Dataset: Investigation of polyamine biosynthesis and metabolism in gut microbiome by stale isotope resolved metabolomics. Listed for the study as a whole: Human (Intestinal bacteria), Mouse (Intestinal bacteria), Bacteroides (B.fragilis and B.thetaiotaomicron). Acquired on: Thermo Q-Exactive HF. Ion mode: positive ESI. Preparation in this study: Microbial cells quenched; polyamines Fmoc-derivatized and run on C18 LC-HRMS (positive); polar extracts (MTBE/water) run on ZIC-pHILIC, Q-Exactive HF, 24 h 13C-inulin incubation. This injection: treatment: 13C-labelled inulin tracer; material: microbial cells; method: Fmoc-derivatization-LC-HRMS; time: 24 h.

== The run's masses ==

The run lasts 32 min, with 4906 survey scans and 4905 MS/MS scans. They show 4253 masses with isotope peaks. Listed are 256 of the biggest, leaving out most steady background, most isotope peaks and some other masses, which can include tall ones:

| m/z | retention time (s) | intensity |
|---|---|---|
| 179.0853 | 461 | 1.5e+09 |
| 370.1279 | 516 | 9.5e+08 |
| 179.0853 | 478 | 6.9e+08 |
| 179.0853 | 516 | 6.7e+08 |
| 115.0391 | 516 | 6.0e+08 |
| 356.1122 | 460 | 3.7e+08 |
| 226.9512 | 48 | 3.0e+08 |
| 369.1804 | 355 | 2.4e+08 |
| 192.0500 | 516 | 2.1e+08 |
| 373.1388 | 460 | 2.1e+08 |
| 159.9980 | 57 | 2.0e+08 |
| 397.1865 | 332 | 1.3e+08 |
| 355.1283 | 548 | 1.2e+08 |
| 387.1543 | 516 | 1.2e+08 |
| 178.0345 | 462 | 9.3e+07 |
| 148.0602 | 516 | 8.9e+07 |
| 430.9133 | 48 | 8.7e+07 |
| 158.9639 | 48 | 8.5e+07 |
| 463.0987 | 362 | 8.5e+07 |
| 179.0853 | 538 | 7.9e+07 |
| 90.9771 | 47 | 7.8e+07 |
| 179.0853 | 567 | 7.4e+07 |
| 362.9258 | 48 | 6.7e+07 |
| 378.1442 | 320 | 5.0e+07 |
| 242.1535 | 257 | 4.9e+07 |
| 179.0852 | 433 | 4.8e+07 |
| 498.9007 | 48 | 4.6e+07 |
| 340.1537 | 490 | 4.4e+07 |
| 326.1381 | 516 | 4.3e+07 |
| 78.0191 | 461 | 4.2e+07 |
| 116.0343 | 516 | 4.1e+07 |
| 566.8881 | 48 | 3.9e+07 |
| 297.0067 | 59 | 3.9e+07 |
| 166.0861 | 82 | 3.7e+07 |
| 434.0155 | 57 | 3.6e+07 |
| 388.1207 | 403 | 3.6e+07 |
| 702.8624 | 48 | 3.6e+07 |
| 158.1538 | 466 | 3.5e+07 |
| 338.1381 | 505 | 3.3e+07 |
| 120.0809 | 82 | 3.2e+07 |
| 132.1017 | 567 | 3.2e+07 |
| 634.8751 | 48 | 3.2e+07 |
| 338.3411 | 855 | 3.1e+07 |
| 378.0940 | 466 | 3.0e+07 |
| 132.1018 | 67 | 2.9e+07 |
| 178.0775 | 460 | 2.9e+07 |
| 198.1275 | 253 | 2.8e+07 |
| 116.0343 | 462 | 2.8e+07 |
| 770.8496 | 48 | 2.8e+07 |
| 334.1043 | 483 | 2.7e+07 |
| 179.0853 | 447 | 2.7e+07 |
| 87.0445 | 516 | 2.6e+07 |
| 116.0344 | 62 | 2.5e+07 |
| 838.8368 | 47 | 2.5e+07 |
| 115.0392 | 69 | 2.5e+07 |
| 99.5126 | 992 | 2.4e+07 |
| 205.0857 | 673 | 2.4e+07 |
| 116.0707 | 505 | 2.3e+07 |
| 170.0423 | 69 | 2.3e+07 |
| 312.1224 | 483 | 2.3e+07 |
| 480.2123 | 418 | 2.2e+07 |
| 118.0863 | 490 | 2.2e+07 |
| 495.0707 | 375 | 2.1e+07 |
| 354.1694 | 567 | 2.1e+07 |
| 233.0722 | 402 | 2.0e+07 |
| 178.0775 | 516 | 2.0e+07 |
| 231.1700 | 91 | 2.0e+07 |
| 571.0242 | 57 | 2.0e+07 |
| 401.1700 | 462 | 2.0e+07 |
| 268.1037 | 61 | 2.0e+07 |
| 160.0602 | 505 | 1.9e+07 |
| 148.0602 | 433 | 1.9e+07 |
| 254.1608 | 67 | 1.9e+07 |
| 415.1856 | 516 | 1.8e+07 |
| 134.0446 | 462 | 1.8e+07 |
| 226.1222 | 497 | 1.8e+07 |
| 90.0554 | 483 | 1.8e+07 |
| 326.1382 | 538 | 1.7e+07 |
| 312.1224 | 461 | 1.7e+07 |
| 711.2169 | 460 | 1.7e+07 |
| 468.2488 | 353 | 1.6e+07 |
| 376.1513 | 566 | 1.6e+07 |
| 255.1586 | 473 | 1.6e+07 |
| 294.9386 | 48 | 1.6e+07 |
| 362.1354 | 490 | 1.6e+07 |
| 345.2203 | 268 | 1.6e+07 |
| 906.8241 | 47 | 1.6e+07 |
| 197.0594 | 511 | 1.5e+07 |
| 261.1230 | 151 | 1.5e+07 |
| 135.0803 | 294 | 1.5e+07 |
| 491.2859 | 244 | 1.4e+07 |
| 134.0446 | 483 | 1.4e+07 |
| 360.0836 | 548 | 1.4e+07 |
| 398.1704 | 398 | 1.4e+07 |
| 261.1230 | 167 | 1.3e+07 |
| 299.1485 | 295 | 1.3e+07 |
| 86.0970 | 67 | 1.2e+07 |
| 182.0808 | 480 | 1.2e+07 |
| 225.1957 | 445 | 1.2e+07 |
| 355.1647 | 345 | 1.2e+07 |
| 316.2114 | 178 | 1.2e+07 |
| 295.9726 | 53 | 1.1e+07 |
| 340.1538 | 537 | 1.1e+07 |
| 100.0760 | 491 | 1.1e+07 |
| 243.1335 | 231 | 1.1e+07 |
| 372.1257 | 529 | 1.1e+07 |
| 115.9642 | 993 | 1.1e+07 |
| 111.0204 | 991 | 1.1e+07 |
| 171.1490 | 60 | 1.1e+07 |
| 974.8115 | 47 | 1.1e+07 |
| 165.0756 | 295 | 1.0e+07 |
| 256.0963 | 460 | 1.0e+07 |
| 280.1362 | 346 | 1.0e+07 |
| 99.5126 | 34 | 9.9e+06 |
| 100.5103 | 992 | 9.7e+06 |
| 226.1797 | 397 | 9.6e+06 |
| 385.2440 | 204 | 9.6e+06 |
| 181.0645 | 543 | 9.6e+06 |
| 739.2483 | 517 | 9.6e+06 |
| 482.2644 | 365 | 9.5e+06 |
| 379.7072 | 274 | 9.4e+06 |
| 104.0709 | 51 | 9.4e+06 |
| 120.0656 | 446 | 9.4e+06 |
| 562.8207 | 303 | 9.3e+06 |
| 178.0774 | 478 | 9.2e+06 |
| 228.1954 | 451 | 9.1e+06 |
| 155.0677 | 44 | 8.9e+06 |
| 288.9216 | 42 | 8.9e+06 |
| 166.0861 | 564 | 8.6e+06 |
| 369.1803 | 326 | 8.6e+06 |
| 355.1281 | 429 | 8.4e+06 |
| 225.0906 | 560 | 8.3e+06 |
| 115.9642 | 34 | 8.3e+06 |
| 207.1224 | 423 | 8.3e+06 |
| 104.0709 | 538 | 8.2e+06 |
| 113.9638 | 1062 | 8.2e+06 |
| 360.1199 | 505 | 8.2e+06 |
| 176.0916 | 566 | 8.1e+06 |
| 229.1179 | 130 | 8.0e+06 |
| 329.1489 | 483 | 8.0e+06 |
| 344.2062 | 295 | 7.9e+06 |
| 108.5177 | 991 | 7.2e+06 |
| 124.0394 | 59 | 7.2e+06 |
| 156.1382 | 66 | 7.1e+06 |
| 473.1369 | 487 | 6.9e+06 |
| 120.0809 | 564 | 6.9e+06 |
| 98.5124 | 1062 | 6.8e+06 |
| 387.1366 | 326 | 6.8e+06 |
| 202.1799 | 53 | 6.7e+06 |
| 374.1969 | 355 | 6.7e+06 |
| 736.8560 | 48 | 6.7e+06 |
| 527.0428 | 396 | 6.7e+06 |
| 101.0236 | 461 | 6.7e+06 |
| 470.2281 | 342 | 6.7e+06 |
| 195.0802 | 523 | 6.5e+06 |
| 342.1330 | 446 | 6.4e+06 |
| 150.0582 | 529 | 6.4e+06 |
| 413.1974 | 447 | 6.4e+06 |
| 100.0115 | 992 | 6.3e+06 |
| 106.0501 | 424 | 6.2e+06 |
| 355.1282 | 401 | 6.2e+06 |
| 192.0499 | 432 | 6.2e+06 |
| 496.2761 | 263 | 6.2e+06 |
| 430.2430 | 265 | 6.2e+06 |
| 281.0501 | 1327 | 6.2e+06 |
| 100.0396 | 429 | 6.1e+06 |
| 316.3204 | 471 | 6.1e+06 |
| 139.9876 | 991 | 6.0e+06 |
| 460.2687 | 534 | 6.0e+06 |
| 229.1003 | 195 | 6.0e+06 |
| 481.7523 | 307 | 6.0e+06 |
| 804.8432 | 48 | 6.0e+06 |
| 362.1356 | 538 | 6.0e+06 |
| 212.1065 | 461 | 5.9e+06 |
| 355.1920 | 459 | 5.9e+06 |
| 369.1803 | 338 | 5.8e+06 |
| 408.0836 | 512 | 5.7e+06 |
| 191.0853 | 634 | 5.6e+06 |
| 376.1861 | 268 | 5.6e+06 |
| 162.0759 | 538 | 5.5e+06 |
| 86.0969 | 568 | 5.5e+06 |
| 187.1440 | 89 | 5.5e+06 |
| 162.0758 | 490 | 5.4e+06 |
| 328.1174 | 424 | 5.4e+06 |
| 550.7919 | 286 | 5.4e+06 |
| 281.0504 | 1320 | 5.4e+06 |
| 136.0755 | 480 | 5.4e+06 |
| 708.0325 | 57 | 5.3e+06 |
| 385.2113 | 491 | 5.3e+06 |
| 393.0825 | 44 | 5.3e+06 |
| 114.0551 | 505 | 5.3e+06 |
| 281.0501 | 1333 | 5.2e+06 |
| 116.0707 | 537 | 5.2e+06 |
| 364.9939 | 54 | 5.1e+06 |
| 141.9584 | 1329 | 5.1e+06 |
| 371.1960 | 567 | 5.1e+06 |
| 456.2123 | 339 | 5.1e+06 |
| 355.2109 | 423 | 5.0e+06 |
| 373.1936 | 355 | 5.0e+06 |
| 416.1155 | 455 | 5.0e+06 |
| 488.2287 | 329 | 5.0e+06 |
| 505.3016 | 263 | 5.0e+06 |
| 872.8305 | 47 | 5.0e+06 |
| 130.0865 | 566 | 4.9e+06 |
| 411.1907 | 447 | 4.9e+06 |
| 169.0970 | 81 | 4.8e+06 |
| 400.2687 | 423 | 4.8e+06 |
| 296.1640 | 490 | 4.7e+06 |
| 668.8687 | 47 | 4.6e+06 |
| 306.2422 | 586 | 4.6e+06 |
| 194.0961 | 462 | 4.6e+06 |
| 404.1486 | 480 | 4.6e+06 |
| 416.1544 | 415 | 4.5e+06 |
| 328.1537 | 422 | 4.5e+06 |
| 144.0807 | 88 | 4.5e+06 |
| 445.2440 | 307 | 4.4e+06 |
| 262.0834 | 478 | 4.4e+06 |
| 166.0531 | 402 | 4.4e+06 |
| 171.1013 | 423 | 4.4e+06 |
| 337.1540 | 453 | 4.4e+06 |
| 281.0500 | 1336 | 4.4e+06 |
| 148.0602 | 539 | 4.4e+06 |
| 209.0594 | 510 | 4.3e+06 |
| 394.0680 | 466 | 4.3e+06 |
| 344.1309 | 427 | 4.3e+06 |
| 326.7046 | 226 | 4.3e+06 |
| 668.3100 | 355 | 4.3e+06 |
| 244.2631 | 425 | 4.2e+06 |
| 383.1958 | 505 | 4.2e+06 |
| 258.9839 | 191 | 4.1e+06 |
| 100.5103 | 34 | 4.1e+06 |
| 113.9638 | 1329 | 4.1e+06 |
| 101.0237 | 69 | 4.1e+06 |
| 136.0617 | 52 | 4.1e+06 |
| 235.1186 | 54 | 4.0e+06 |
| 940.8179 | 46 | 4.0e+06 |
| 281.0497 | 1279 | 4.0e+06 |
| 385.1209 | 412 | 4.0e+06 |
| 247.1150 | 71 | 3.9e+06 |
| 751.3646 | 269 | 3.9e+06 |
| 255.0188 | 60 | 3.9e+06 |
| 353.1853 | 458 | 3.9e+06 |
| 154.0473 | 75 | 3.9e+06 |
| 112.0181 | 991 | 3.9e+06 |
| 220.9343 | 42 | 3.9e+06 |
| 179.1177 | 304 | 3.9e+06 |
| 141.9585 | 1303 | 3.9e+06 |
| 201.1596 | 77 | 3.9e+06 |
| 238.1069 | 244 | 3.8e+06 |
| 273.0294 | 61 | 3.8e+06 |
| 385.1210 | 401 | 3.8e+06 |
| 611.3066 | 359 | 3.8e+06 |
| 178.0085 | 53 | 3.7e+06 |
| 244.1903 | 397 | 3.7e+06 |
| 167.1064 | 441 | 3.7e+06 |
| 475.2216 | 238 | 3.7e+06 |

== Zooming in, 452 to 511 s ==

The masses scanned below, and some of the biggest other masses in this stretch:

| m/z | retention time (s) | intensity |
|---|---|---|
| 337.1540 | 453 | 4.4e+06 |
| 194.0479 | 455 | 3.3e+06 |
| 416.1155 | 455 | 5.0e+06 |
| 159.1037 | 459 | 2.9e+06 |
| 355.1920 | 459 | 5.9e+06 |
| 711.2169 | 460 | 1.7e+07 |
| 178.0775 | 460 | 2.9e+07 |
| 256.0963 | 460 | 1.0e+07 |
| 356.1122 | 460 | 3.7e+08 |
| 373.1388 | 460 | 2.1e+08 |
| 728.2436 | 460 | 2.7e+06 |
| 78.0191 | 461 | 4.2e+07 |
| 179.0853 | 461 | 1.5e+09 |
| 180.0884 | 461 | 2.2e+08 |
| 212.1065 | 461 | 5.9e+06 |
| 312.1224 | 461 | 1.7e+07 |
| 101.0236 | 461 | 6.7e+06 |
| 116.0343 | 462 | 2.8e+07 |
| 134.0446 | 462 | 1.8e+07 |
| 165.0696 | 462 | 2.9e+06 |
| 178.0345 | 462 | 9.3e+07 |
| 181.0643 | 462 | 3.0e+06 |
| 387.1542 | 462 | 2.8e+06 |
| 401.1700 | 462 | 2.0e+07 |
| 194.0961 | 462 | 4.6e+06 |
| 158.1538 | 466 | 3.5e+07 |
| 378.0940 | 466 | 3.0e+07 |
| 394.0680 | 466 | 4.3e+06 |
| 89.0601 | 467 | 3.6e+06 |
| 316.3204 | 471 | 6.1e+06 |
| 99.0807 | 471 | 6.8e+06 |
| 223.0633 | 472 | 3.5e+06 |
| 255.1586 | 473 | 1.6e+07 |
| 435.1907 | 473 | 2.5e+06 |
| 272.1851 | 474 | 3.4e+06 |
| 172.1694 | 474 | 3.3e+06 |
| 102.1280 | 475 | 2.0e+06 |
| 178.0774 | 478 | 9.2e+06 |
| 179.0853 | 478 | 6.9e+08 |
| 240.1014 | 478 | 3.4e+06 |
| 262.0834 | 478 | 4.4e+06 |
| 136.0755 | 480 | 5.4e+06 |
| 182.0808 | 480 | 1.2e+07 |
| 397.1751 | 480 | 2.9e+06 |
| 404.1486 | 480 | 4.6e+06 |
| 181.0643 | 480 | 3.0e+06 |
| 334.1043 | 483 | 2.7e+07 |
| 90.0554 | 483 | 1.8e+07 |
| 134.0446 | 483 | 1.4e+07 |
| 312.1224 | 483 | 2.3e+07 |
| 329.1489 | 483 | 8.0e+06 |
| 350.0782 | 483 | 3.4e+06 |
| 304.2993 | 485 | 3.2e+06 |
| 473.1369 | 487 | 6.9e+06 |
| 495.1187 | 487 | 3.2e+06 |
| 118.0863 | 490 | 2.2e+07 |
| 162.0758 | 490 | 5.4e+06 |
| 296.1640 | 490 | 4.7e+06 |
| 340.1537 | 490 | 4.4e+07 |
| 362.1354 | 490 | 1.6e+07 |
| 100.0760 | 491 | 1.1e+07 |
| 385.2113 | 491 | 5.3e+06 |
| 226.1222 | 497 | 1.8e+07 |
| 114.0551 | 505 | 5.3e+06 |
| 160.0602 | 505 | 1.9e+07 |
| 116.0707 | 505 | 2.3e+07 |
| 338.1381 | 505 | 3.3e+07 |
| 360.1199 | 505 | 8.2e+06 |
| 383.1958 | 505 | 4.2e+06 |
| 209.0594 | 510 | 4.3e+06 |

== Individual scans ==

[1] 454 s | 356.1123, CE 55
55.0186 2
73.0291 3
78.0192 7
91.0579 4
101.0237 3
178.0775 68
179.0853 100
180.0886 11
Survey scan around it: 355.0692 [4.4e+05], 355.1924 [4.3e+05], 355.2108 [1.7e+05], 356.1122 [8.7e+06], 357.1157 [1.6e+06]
Ion formula probably C19H18NO6+. Estimated probability 0.80. Likely class: Fluorenes.
Annotated peaks: 78.0192: CH4NO3+; 178.0775: C14H10+•; 179.0853: C14H11+

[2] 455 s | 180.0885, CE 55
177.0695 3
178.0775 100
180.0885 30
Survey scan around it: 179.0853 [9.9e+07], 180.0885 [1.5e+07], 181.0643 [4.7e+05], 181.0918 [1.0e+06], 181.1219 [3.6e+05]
Composition C14H11+; not identified further. The selected precursor is its M+1 isotope peak.

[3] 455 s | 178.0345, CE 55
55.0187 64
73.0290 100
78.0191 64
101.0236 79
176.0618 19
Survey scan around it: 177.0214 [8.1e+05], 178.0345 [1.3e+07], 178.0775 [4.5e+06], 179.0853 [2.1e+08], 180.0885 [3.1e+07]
Ion formula probably C5H8NO6+. Estimated probability 0.74.
Annotated peaks: 55.0187: C3H3O+; 73.0290: C3H5O2+; 78.0191: CH4NO3+; 101.0236: C4H5O3+ (loss of CH3NO3)

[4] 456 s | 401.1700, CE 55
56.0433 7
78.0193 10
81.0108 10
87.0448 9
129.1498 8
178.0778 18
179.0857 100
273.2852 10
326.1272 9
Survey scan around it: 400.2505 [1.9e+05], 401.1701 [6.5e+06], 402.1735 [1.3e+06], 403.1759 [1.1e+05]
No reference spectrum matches. Ranked ion formulas (unconfirmed): C21H25N2O6+ 0.62. The first would be C21H24N2O6 as [M+H]+. If C21H25N2O6+: fragment formulas: 179.0857 C14H11+, 87.0448 C4H7O2+, 78.0193 CH4NO3+.

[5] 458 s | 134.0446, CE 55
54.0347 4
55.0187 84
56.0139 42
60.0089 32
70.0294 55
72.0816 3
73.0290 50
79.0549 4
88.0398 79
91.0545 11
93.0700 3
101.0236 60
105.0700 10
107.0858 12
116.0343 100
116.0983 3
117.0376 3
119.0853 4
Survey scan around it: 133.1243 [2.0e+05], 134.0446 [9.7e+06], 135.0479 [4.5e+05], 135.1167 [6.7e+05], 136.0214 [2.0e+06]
C4H8NO4+; most likely C4H7NO4 as [M+H]+. No structure assigned. Estimated probability 0.99.
Annotated peaks: 55.0187: C3H3O+ (loss of CH5NO3); 56.0139: C2H2NO+ (loss of C2H6O3); 60.0089: CH2NO2+ (loss of C3H6O2); 70.0294: C3H4NO+ (loss of CH2O2 + H2O); 73.0290: C3H5O2+ (loss of CH3NO2); 88.0398: C3H6NO2+ (loss of CH2O2); 116.0343: C4H6NO3+ (loss of H2O)
Chance of each structure for C4H7NO4 [M+H]+: 4-(hydroxyamino)-4-oxobutanoic acid, O=C(O)CCC(=O)NO (44%); N,4-dihydroxy-2-oxobutanamide, O=C(CCO)C(=O)NO (5%); N,4-dihydroxy-3-oxobutanamide, O=C(CO)CC(=O)NO (5%); N-hydroperoxy-4-oxobutanamide, O=CCCC(=O)NOO (5%); 3-(hydroxyamino)-2-methyl-3-oxopropanoic acid, CC(C(=O)O)C(=O)NO (4%); not listed (37%)

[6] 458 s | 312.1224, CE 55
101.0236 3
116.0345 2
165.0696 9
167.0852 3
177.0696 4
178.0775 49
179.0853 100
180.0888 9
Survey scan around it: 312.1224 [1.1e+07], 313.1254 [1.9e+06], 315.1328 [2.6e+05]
Composition C18H18NO4+; not identified further. Estimated probability 0.98.
Annotated peaks: 165.0696: C13H9+; 178.0775: C14H10+•; 179.0853: C14H11+

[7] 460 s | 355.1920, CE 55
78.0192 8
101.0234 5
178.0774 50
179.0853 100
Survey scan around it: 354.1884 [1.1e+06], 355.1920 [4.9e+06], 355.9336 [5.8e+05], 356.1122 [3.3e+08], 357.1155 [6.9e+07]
Ion formula probably C21H25N2O3+. The selected precursor is its M+2 isotope peak. Estimated probability 0.69.

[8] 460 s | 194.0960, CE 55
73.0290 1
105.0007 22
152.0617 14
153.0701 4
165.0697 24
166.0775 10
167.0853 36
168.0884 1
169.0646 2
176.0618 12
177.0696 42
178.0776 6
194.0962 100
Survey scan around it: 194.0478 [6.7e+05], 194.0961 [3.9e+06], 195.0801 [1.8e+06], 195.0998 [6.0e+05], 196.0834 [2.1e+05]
Composition C14H12N+; not identified further. Estimated probability 1.00.
Annotated peaks: 152.0617: C12H8+•; 153.0701: C12H9+ (loss of C2H3N); 165.0697: C13H9+ (loss of CH3N); 166.0775: C13H10+•; 167.0853: C13H11+ (loss of HCN); 176.0618: C14H8+•; 177.0696: C14H9+ (loss of NH3); 178.0776: C14H10+•; 194.0962: precursor

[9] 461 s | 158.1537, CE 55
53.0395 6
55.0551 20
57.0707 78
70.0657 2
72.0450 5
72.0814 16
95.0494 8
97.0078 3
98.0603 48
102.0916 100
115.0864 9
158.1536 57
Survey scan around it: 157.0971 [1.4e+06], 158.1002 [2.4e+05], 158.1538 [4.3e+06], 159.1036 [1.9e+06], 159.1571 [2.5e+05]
C9H20NO+; most likely C9H19NO as [M+H]+. No structure assigned. Estimated probability 0.93.
Annotated peaks: 53.0395: C4H5+; 55.0551: C4H7+; 57.0707: C4H9+; 72.0450: C3H6NO+ (loss of C6H14); 72.0814: C4H10N+ (loss of C5H10O); 102.0916: C5H12NO+ (loss of C4H8); 158.1536: precursor

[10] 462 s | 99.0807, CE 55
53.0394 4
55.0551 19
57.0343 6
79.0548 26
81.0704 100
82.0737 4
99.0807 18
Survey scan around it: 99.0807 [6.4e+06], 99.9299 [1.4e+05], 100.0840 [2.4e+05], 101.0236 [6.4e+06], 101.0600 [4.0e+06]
C6H11O+; most likely C6H10O as [M+H]+. No structure assigned. Estimated probability 0.79.
Annotated peaks: 55.0551: C4H7+ (loss of C2H4O); 57.0343: C3H5O+ (loss of C3H6); 81.0704: C6H9+ (loss of H2O); 99.0807: precursor
Chance of each structure for C6H10O [M+H]+: Cyclohexanone, O=C1CCCCC1 (25%); 3-methylcyclopentanone, CC1CCC(=O)C1 (8%); 4-hexen-3-one, CC=CC(=O)CC (7%); not listed (60%)

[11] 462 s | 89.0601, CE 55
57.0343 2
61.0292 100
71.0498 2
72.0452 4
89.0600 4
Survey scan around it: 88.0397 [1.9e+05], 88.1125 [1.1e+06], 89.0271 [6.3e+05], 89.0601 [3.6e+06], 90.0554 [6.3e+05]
C4H9O2+; most likely C4H8O2 as [M+H]+. No structure assigned. Estimated probability 0.76.
Annotated peaks: 61.0292: C2H5O2+ (loss of C2H4); 89.0600: precursor
Chance of each structure for C4H8O2 [M+H]+: Ethyl acetate, CCOC(C)=O (41%); 2-methoxy-3-methyloxirane, COC1OC1C (5%); 2-methyloxetan-2-ol, CC1(O)CCO1 (4%); not listed (50%)

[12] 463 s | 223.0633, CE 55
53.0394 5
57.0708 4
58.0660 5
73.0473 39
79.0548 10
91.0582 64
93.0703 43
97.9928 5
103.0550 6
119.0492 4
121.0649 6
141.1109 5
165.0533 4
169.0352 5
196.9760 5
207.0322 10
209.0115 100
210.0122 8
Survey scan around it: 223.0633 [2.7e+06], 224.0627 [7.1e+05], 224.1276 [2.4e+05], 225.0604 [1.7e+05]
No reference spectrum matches. Formula: undetermined. By mass alone: 121.0649 C8H9O+, 93.0703 C7H9+, 79.0548 C6H7+.

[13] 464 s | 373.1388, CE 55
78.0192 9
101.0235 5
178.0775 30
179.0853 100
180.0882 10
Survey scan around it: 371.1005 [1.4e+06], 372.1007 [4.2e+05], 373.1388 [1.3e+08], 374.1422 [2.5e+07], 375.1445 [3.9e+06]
Appears at about the same time as scan 1, and together they fit one molecule, C19H17NO6, as [M+H]+ there and [M+NH4]+ here. The ion is then C19H21N2O6+.
Annotated peaks: 78.0192: CH4NO3+; 101.0235: C4H5O3+; 178.0775: C14H10+•; 179.0853: C14H11+
Chance of each structure for C19H17NO6 [M+NH4]+: O=C(O)CCC(=O)NOC(=O)OCC1c2ccccc2-c2ccccc21 (17%); O=C(O)CCC(=O)ONC(=O)OCC1c2ccccc2-c2ccccc21 (in silico) (6%); O=C(O)CCC(=O)NOC(=O)OCc1cccc2c1Cc1ccccc1-2 (3%); not listed (74%)

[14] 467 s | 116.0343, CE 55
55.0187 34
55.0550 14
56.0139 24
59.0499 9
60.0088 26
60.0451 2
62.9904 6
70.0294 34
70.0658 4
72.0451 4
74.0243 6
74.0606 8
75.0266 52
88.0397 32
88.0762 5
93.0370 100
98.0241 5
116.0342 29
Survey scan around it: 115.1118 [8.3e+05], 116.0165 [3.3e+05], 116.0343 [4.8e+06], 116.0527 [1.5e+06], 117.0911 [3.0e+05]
Elutes with scan 5, and the two masses fit one molecule, C4H7NO4, as [M+H]+ there and [M+H-H2O]+ here. That would make the ion C4H6NO3+.

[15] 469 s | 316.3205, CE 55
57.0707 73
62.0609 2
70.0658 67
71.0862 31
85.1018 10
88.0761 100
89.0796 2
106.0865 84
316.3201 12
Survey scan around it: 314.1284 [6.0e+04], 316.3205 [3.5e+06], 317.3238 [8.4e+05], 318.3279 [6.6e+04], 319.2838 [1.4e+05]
Composition C19H42NO2+; not identified further. Estimated probability 1.00.
Annotated peaks: 57.0707: C4H9+; 71.0862: C5H11+; 85.1018: C6H13+; 316.3201: precursor

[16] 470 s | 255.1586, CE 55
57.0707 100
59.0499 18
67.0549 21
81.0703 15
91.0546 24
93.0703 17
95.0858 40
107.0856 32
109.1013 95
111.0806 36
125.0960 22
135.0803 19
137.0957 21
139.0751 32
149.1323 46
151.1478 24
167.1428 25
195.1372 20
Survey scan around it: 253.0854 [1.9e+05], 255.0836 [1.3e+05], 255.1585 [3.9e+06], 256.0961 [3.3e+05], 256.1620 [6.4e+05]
C14H23O4+; most likely C14H22O4 as [M+H]+. No structure assigned. Estimated probability 0.91.
Annotated peaks: 57.0707: C4H9+; 59.0499: C3H7O+; 67.0549: C5H7+; 81.0703: C6H9+; 91.0546: C7H7+; 93.0703: C7H9+; 95.0858: C7H11+; 107.0856: C8H11+; 109.1013: C8H13+; 111.0806: C7H11O+; 125.0960: C8H13O+; 135.0803: C9H11O+; 137.0957: C9H13O+; 139.0751: C8H11O2+; 149.1323: C11H17+; 151.1478: C11H19+; 167.1428: C11H19O+ (loss of C3H4O3)

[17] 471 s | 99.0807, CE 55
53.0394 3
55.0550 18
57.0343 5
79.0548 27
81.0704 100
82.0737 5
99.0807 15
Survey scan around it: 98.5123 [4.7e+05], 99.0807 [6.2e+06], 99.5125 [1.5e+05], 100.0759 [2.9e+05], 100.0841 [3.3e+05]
C6H11O+; most likely C6H10O as [M+H]+. No structure assigned. Estimated probability 0.79.
Annotated peaks: 55.0550: C4H7+ (loss of C2H4O); 57.0343: C3H5O+ (loss of C3H6); 81.0704: C6H9+ (loss of H2O); 99.0807: precursor
Chance of each structure for C6H10O [M+H]+: Cyclohexanone, O=C1CCCCC1 (25%); 3-methylcyclopentanone, CC1CCC(=O)C1 (8%); 4-hexen-3-one, CC=CC(=O)CC (7%); not listed (60%)

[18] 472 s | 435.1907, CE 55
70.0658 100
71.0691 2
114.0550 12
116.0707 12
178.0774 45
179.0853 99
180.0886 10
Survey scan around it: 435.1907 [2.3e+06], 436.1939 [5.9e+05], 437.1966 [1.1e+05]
Composition C25H27N2O5+; not identified further. Estimated probability 0.99. Likely class: Fluorenes.
Annotated peaks: 70.0658: C4H8N+; 114.0550: C5H8NO2+; 116.0707: C5H10NO2+; 178.0774: C14H10+•; 179.0853: C14H11+

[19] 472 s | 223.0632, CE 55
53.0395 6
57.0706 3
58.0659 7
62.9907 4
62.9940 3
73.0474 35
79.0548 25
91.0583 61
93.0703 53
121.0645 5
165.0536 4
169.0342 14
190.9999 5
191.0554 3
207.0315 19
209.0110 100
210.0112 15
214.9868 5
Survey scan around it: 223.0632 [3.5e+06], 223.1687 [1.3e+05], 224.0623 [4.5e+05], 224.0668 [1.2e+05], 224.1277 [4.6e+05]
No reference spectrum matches. Formula: undetermined. By mass alone: 93.0703 C7H9+, 79.0548 C6H7+.

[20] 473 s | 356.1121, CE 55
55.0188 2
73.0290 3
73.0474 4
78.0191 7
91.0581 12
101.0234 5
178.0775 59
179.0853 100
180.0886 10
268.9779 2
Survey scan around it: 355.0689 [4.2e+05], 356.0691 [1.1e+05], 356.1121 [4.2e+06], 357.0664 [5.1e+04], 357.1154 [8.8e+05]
Elutes with scan 13, and the two masses fit one molecule, C19H17NO6, as [M+NH4]+ there and [M+H]+ here. So this ion is probably C19H18NO6+.
Annotated peaks: 78.0191: CH4NO3+; 101.0234: C4H5O3+; 178.0775: C14H10+•; 179.0853: C14H11+

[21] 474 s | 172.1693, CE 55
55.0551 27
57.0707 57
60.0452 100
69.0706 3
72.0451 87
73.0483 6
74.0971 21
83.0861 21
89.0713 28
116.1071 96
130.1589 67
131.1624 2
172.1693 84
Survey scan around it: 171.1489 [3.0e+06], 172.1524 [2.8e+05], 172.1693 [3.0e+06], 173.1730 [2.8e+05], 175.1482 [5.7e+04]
C10H22NO+; most likely C10H21NO as [M+H]+. No structure assigned. Estimated probability 0.97. Likely class: Carboxylic acids and derivatives.
Annotated peaks: 55.0551: C4H7+; 57.0707: C4H9+; 60.0452: C2H6NO+; 72.0451: C3H6NO+; 74.0971: C4H12N+ (loss of C6H10O); 83.0861: C6H11+ (loss of C4H11NO); 116.1071: C6H14NO+ (loss of C4H8); 130.1589: C8H20N+ (loss of C2H2O); 172.1693: precursor
Chance of each structure for C10H21NO [M+H]+: N,N-Dibutylacetamide, CCCCN(CCCC)C(C)=O (50%); not listed (50%)

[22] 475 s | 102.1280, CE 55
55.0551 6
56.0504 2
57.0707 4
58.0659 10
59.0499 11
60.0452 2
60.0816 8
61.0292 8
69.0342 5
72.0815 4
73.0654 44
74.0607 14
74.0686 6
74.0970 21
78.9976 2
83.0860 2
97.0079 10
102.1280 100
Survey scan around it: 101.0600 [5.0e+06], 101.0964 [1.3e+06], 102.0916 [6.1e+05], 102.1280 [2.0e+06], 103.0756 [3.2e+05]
Ion formula probably C6H16N+.

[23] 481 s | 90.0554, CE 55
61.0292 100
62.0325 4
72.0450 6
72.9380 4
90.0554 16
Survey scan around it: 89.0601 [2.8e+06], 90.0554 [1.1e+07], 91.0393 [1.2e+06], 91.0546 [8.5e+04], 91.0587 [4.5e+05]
Composition C3H8NO2+; not identified further. Estimated probability 0.92.
Annotated peaks: 61.0292: C2H5O2+ (loss of CH3N); 72.0450: C3H6NO+ (loss of H2O); 90.0554: precursor

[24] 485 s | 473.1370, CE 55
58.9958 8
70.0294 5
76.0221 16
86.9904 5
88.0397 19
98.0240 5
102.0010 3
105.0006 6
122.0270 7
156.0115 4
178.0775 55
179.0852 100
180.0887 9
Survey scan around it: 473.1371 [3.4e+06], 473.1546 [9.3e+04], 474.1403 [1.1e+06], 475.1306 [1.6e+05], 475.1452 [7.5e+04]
Composition C23H25N2O7S+; not identified further. Estimated probability 0.98.
Annotated peaks: 58.9958: C2H3S+; 70.0294: C3H4NO+; 76.0221: C2H6NS+; 86.9904: C3H3OS+; 88.0397: C3H6NO2+; 98.0240: C4H4NO2+; 105.0006: C3H5O2S+; 122.0270: C3H8NO2S+

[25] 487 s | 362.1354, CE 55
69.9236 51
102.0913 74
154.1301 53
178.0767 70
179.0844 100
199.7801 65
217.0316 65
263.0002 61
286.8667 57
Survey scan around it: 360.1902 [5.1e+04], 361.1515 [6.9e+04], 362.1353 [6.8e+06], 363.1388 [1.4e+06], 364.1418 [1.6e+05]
Composition C20H21NNaO4+; not identified further. Another ion of the same compound would help confirm this. Some main peaks are unassigned, so the spectrum may be mixed.

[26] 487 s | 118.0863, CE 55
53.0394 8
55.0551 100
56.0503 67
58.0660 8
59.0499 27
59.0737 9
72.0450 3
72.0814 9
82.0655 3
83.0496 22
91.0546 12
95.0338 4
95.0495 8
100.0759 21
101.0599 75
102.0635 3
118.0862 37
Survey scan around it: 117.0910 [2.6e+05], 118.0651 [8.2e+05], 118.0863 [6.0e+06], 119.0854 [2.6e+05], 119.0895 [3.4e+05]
[M+H]+ of C5H11NO2. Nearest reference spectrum 5-aminopentanoate, NCCCCC(=O)O; the fit is partial, so an isomer is as likely. The spectrum does not separate it from 3-Amino-2,2-dimethylpropanoic acid (CC(C)(CN)C(=O)O). Belongs to Organic acids and derivatives > Carboxylic acids and derivatives.
Annotated peaks: 55.0551: C4H7+ (loss of CH5NO2); 56.0503: C3H6N+ (loss of C2H6O2); 59.0499: C3H7O+ (loss of C2H5NO); 72.0814: C4H10N+ (loss of CH2O2); 82.0655: C5H8N+ (loss of 2 H2O); 83.0496: C5H7O+ (loss of H2O + NH3); 100.0759: C5H10NO+ (loss of H2O); 101.0599: C5H9O2+ (loss of NH3); 118.0862: precursor

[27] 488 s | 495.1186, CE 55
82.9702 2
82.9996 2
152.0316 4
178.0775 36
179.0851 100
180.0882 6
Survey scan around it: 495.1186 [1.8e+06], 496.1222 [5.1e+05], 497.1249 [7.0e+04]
C23H24N2NaO7S+; most likely C23H24N2O7S as [M+Na]+. No structure assigned. Another ion of the same compound would help confirm this. Estimated probability 0.91.
Annotated peaks: 152.0316: C5H7NNaO3+

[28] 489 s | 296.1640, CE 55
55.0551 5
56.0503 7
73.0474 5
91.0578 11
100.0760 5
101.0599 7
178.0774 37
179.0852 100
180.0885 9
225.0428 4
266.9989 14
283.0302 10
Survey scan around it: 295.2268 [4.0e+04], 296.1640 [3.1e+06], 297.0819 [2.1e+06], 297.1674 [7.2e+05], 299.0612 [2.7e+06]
Composition C19H22NO2+; not identified further. Estimated probability 0.99. Likely class: Fluorenes.
Annotated peaks: 55.0551: C4H7+; 56.0503: C3H6N+; 100.0760: C5H10NO+; 101.0599: C5H9O2+; 178.0774: C14H10+•; 179.0852: C14H11+

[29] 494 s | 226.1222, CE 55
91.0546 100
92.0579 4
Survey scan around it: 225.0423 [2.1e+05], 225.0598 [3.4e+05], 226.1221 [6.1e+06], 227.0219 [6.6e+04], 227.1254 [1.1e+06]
Composition C15H16NO+; not identified further. Estimated probability 1.00.
Annotated peaks: 91.0546: C7H7+

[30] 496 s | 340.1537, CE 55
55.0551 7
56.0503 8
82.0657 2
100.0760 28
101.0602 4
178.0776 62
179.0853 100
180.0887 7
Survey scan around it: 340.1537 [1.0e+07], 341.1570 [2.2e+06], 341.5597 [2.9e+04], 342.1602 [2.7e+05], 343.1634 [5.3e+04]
[M+H]+ of C20H21NO4; a weak lead is 5-(9H-fluoren-9-ylmethoxycarbonylamino)pentanoic acid, O=C(O)CCCCNC(=O)OCC1c2ccccc2-c2ccccc21 or something close to it. Estimated probability 0.51. Likely class: Fluorenes.
Annotated peaks: 55.0551: C4H7+; 56.0503: C3H6N+; 100.0760: C5H10NO+; 101.0602: C5H9O2+; 178.0776: C14H10+•; 179.0853: C14H11+
Chance of each structure for C20H21NO4 [M+H]+: 5-(9H-fluoren-9-ylmethoxycarbonylamino)pentanoic acid, O=C(O)CCCCNC(=O)OCC1c2ccccc2-c2ccccc21 (42%); Fmoc-valine, CC(C)C(NC(=O)OCC1c2ccccc2-c2ccccc21)C(=O)O (7%); not listed (51%)

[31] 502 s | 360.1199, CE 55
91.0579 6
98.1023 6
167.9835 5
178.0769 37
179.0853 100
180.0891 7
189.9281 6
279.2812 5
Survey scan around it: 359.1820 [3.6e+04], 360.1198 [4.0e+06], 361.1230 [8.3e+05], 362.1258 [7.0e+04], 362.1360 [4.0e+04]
C20H19NNaO4+; most likely C20H19NO4 as [M+Na]+. No structure assigned. Estimated probability 0.92. Likely class: Fluorenes. Another ion of the same compound would help confirm this.
Annotated peaks: 179.0853: C14H11+

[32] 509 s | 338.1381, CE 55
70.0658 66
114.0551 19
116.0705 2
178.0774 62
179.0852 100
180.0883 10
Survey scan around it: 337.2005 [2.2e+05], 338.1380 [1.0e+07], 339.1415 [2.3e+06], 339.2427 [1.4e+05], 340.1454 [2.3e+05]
Elutes with scan 31, and together they fit one molecule, C20H19NO4, as [M+Na]+ there and [M+H]+ here. The ion is then C20H20NO4+.
Annotated peaks: 70.0658: C4H8N+; 114.0551: C5H8NO2+; 178.0774: C14H10+•; 179.0852: C14H11+

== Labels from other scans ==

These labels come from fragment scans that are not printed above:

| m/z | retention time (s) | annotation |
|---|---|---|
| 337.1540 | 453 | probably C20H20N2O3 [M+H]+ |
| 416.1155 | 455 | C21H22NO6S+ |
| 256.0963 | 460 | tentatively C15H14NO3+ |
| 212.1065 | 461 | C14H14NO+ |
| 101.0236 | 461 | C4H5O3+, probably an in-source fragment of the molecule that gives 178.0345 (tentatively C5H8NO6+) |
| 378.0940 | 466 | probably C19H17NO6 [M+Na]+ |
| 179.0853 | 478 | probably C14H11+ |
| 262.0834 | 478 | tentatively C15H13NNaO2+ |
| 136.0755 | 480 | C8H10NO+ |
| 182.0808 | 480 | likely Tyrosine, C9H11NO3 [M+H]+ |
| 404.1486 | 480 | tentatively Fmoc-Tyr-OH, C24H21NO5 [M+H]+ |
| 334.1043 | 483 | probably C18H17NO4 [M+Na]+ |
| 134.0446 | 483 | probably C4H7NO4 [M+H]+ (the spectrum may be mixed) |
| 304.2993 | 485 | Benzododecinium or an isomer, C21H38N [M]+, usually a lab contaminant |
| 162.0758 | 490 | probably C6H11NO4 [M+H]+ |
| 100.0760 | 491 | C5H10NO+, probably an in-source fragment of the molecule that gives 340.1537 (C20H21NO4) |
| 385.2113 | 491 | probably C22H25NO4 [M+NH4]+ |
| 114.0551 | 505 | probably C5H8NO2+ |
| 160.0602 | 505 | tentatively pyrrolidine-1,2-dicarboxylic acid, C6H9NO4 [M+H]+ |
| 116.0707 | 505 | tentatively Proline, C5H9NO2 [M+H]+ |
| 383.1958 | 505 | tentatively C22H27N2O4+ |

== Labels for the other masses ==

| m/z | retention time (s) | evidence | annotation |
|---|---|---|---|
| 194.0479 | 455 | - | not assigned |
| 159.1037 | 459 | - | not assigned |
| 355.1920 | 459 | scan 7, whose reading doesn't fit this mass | not assigned |
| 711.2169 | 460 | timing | probably [2M+H]+ of the molecule that gives 373.1388 (C19H17NO6) |
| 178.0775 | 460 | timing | probably an in-source fragment of the molecule that gives 373.1388 (C19H17NO6) |
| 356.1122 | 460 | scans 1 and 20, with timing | probably [M+H]+ of the molecule that gives 373.1388 (C19H17NO6) |
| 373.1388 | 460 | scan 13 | probably C19H17NO6 [M+NH4]+ |
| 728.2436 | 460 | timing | probably [2M+NH4]+ of the molecule that gives 373.1388 (C19H17NO6) |
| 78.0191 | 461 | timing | probably an in-source fragment of the molecule that gives 178.0345 (tentatively C5H8NO6+) |
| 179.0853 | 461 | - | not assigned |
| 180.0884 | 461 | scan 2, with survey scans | probably an isotope peak of 179.0853 |
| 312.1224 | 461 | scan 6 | C18H18NO4+ |
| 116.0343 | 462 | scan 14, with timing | probably [M+H-H2O]+ of the molecule that gives 134.0446 (C4H7NO4) |
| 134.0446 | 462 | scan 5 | probably C4H7NO4 [M+H]+ |
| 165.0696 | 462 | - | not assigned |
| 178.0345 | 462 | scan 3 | tentatively C5H8NO6+ |
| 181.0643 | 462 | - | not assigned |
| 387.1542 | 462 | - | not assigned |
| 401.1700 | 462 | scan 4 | not assigned |
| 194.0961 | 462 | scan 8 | C14H12N+ |
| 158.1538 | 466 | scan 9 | probably C9H19NO [M+H]+ |
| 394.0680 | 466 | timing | probably [M+K]+ of the molecule that gives 378.0940 (C19H17NO6) |
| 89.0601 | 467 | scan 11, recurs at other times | probably C4H8O2 [M+H]+ (perhaps background, or a peak's tail) |
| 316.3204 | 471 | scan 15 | C19H42NO2+ |
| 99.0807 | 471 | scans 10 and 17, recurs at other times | probably C6H10O [M+H]+ (perhaps background, or a peak's tail) |
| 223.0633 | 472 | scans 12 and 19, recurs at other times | not assigned (perhaps background, or a peak's tail) |
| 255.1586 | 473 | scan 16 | probably C14H22O4 [M+H]+ |
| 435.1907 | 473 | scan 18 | C25H27N2O5+ |
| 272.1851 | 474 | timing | probably [M+NH4]+ of the molecule that gives 255.1586 (C14H22O4) |
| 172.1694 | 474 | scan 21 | probably C10H21NO [M+H]+ |
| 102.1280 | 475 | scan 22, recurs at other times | tentatively C6H16N+ (perhaps background, or a peak's tail) |
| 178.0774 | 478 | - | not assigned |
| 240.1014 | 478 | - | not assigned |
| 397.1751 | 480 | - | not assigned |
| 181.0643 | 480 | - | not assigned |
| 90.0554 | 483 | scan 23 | C3H8NO2+ |
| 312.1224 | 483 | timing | probably [M+H]+ of the molecule that gives 334.1043 (C18H17NO4) |
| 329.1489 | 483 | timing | probably [M+NH4]+ of the molecule that gives 334.1043 (C18H17NO4) |
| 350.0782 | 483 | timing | probably [M+K]+ of the molecule that gives 334.1043 (C18H17NO4) |
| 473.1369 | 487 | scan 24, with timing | probably [M+H]+ of the molecule that gives 495.1187 (C23H24N2O7S) |
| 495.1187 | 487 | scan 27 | probably C23H24N2O7S [M+Na]+ |
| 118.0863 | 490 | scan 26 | tentatively 5-aminopentanoate or an isomer, C5H11NO2 [M+H]+ |
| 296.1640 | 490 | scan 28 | C19H22NO2+ |
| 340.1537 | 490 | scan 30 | tentatively 5-(9H-fluoren-9-ylmethoxycarbonylamino)pentanoic acid or an isomer, C20H21NO4 [M+H]+ |
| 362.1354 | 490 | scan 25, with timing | probably [M+Na]+ of the molecule that gives 340.1537 (C20H21NO4) |
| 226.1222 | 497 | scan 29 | C15H16NO+ |
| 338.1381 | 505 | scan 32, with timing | probably [M+H]+ of the molecule that gives 360.1199 (C20H19NO4) |
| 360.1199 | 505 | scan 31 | probably C20H19NO4 [M+Na]+ |
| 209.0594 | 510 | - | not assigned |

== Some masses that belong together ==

- At 460 s, 5 masses probably come from one molecule, C19H17NO6: 373.1388 [M+NH4]+, 356.1122 [M+H]+, 711.2169 [2M+H]+, 728.2436 [2M+NH4]+ and 178.0775 fragment.
- At 462 s, 2 masses probably come from one molecule, C4H7NO4: 134.0446 [M+H]+ and 116.0343 [M+H-H2O]+.
- At 466 s, 2 masses probably come from one molecule, C19H17NO6: 378.0940 [M+Na]+ and 394.0680 [M+K]+.
- At 473 s, 2 masses probably come from one molecule, C14H22O4: 255.1586 [M+H]+ and 272.1851 [M+NH4]+.
- At 483 s, 4 masses probably come from one molecule, C18H17NO4: 334.1043 [M+Na]+, 312.1224 [M+H]+, 329.1489 [M+NH4]+ and 350.0782 [M+K]+.
- At 487 s, 2 masses probably come from one molecule, C23H24N2O7S: 495.1187 [M+Na]+ and 473.1369 [M+H]+.
- At 490 s, 3 masses probably come from one molecule, tentatively 5-(9H-fluoren-9-ylmethoxycarbonylamino)pentanoic acid or an isomer (C20H21NO4): 340.1537 [M+H]+, 362.1354 [M+Na]+ and 100.0760 fragment.
- At 505 s, 2 masses probably come from one molecule, C20H19NO4: 360.1199 [M+Na]+ and 338.1381 [M+H]+.